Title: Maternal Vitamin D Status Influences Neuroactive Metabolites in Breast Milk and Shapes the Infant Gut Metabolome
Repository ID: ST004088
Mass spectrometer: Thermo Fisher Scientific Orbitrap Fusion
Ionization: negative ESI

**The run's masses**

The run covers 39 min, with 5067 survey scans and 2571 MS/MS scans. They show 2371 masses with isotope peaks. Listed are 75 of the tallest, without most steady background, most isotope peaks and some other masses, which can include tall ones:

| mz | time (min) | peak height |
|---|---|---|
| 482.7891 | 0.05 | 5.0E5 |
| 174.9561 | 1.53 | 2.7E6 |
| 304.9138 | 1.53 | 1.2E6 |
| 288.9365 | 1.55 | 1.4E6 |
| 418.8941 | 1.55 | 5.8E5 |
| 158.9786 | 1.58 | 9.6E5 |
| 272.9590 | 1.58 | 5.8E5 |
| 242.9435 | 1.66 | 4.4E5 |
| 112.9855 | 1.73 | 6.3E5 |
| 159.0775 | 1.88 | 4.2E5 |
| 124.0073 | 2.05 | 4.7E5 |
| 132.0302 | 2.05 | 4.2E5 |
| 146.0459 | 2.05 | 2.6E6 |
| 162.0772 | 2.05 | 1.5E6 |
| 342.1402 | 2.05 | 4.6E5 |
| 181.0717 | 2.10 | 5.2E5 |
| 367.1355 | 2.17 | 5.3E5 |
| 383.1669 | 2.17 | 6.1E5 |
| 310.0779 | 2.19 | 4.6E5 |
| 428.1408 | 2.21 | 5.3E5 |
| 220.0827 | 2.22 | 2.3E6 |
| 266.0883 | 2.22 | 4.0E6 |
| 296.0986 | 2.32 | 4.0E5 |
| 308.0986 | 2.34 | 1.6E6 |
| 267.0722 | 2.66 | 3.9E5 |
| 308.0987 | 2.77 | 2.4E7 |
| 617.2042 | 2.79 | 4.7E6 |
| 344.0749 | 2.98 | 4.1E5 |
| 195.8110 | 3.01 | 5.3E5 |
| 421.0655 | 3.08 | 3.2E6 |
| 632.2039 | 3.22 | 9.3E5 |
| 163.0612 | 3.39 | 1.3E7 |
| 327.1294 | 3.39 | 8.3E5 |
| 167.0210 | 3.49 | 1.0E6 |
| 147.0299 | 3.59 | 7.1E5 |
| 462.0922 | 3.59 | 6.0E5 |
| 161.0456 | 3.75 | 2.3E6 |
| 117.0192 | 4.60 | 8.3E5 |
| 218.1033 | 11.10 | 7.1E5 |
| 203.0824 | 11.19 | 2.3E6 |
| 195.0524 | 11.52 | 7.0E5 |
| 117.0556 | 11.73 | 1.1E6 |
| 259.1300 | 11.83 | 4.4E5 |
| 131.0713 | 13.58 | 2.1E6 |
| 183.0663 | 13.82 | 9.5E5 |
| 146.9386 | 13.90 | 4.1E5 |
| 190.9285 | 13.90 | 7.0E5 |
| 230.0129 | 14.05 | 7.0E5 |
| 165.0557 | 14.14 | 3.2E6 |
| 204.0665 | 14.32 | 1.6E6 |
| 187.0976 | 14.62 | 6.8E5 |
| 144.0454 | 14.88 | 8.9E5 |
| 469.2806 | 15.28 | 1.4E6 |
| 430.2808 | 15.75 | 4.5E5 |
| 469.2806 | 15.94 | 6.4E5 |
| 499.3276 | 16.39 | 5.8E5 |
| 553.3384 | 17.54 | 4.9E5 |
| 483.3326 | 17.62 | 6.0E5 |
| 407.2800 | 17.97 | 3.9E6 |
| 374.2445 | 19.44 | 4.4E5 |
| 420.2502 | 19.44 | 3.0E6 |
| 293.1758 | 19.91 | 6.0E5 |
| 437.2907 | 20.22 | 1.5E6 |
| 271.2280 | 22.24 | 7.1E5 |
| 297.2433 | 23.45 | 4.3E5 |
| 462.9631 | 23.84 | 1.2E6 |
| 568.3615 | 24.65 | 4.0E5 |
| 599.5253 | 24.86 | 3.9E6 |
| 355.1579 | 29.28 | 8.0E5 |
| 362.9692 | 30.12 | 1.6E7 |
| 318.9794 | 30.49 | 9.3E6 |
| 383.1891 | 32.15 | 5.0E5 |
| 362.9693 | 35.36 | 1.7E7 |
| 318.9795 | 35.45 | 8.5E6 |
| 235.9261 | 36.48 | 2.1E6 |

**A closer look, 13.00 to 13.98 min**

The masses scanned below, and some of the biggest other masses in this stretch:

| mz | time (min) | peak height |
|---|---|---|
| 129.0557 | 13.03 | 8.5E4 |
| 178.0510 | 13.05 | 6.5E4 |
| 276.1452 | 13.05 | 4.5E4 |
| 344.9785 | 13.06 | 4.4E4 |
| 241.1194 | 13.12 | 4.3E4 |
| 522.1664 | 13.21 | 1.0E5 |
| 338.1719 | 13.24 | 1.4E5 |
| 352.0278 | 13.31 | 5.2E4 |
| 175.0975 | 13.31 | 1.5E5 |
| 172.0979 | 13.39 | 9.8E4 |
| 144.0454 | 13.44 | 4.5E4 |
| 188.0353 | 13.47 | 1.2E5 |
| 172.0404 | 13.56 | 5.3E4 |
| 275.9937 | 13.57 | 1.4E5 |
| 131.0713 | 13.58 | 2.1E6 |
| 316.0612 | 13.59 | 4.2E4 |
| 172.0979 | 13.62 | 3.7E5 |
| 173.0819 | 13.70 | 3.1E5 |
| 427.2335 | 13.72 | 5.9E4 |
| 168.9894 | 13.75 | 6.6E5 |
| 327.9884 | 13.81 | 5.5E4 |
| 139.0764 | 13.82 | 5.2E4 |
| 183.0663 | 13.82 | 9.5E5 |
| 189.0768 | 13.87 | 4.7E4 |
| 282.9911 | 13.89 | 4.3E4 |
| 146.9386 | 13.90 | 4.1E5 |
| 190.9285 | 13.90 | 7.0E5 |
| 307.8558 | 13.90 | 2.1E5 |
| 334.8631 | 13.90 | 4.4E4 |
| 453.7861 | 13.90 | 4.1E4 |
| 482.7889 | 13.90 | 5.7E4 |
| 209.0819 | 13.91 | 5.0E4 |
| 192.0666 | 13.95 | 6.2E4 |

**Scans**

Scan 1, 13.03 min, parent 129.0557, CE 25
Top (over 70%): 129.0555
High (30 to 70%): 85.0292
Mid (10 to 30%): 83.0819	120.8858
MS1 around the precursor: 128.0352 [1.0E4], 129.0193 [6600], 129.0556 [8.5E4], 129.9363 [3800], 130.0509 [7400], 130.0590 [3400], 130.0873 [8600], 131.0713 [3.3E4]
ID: Ion C6H9O3-, likely [M-H]- of C6H10O3; structure open.

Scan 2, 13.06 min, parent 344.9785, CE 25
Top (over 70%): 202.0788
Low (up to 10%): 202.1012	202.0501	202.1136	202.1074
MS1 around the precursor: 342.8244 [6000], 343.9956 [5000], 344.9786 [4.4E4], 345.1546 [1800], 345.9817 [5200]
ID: Tentative formulas, best first: C16H11BrClN2-, score 0.20.

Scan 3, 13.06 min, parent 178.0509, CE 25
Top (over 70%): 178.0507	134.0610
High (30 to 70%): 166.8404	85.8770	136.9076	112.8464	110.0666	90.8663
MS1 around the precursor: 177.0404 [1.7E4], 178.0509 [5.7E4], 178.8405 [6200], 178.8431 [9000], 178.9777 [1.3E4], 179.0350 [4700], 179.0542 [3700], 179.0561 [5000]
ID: Precursor loses CO2 to 134.0610. Ion C9H8NO3-, likely [M-H]- of C9H9NO3; structure open. Much of the strong signal is not assigned to this ion.

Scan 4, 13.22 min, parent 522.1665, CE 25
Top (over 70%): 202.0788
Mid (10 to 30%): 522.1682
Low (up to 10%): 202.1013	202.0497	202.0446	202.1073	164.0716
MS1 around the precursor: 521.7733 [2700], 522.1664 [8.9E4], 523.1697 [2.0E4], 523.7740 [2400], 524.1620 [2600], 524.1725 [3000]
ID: Tentative formulas, best first: C28H26F2N3O3S-, score 0.60. Top candidate: [M-H]- of C28H27F2N3O3S.

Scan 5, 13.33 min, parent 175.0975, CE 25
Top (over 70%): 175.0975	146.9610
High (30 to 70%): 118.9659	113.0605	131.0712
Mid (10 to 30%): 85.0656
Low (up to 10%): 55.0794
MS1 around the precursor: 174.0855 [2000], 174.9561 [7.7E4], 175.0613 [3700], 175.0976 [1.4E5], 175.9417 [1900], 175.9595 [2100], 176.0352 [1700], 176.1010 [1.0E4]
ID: Fragments: 131.0712 C6H11O3-, 113.0605 C6H9O2-. Ion C8H15O4-, likely [M-H]- of C8H16O4; structure open.

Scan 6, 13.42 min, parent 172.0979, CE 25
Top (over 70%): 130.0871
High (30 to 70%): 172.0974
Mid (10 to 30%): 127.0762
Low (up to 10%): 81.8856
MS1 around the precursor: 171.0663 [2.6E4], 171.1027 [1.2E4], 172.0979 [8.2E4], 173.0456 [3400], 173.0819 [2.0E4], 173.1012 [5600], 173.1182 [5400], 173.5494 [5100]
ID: Ion C8H14NO3-, likely [M-H]- of C8H15NO3; structure open. (p = 0.97)

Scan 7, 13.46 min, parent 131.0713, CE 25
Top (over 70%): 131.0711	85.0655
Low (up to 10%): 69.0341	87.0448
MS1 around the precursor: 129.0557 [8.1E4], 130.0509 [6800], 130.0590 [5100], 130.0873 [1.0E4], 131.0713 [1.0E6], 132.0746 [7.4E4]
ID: Ion formula C6H11O3-; adduct and structure open. (p = 1.00)

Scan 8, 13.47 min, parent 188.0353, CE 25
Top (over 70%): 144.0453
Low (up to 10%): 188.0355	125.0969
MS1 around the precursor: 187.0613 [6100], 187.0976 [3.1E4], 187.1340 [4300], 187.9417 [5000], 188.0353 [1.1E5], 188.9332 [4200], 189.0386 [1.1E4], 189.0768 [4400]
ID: Ion C10H6NO3-, likely [M-H]- of C10H7NO3; structure open. (p = 0.93).
Possible structures for C10H7NO3 [M-H]- (probability):
  Kynurenic acid, O=C(O)c1cc(=O)c2ccccc2[nH]1 34%
  4-oxo-1H-quinoline-3-carboxylic acid, O=C(O)c1cnc2ccccc2c1O 5%
  none of these 61%

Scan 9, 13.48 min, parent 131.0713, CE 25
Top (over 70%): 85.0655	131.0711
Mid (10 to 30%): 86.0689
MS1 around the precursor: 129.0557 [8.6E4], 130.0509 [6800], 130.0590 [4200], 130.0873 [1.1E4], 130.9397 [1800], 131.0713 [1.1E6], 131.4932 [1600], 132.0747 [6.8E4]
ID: Ion formula C6H11O3-; adduct and structure open. (p = 1.00)

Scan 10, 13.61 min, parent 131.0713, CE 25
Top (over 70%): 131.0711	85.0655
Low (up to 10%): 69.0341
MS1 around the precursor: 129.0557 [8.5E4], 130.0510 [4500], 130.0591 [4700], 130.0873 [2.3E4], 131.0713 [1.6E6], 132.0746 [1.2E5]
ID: Fragment formulas: 85.0655 C5H9O-, 69.0341 C4H5O-. Ion formula C6H11O3-; adduct and structure open. (p = 1.00) Class: Fatty Acyls.

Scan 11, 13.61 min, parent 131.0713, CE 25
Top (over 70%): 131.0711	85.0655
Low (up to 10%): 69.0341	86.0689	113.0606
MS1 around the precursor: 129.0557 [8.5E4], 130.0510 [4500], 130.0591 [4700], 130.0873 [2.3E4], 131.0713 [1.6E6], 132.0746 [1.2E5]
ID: Fragments: 85.0655 C5H9O-, 69.0341 C4H5O-. Ion formula C6H11O3-; adduct and structure open. (p = 1.00)

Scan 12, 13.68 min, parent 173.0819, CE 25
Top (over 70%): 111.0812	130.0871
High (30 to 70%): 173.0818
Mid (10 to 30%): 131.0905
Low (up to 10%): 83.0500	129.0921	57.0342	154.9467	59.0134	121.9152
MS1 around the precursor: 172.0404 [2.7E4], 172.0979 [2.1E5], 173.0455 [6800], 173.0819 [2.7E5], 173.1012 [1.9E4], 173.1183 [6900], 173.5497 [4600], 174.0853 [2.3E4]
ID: [M-H]- of C8H14O4; best candidate, uncertain: Suberic acid, O=C(O)CCCCCCC(=O)O. (p = 0.61).
Possible structures for C8H14O4 [M-H]- (probability):
  Suberic acid, O=C(O)CCCCCCC(=O)O 61%
  none of these 39%

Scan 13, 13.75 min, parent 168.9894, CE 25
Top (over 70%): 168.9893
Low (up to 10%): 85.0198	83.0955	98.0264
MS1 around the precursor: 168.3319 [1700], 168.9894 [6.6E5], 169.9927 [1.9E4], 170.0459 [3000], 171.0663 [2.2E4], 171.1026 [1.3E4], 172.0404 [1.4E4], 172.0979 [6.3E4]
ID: Likely inorganic or metal-containing ion. A better scan would help confirm this. (p = 0.78)

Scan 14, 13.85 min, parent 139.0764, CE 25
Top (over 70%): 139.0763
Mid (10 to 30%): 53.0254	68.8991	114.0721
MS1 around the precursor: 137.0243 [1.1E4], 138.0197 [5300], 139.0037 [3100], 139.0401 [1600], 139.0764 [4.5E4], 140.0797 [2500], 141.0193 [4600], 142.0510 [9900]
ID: Ion formula C8H11O2-; adduct and structure open.

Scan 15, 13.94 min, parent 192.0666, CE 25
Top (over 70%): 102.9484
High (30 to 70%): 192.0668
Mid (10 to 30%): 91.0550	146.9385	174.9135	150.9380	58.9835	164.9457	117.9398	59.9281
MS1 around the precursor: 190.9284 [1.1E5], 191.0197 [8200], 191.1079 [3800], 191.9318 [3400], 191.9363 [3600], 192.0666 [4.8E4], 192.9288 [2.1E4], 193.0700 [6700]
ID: Ion formula probably C10H10NO3-. Much of the strong signal is not assigned to this ion.

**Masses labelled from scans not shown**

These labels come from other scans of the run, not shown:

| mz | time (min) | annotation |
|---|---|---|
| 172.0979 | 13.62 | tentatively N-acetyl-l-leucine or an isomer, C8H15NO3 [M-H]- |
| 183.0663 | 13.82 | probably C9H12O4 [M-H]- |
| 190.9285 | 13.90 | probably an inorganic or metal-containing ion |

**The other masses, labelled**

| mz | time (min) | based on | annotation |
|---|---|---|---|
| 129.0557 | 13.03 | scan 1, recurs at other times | probably C6H10O3 [M-H]- (perhaps background, or a peak's tail) |
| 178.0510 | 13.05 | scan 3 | probably C9H9NO3 [M-H]- (the spectrum may be mixed) |
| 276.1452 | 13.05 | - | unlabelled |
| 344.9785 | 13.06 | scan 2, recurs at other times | unlabelled (perhaps background, or a peak's tail) |
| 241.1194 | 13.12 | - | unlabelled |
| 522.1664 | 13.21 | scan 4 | unlabelled |
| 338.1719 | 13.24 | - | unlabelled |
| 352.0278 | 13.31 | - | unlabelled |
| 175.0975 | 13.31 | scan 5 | probably C8H16O4 [M-H]- |
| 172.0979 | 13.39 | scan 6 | probably C8H15NO3 [M-H]- |
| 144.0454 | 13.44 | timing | probably an in-source fragment of the molecule that gives 188.0353 (C10H7NO3) |
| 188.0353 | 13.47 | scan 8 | probably C10H7NO3 [M-H]- |
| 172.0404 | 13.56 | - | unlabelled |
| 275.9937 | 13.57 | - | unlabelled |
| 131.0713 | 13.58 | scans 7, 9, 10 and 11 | C6H11O3- |
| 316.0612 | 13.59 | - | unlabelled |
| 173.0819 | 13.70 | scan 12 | tentatively Suberic acid, C8H14O4 [M-H]- |
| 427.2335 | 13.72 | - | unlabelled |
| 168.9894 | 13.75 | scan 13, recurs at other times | probably an inorganic or metal-containing ion (perhaps background, or a peak's tail) |
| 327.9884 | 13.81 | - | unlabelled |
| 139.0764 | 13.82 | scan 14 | probably C8H11O2- |
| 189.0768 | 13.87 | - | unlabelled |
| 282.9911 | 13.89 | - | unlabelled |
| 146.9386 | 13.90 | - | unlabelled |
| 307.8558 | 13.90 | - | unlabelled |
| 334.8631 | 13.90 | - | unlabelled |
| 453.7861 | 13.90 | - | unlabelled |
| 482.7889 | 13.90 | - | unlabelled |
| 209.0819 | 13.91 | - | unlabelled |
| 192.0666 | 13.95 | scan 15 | tentatively C10H10NO3- (the spectrum may be mixed) |

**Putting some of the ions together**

- At 13.47 min, 2 masses probably come from one molecule, C10H7NO3: 188.0353 [M-H]- and 144.0454 fragment.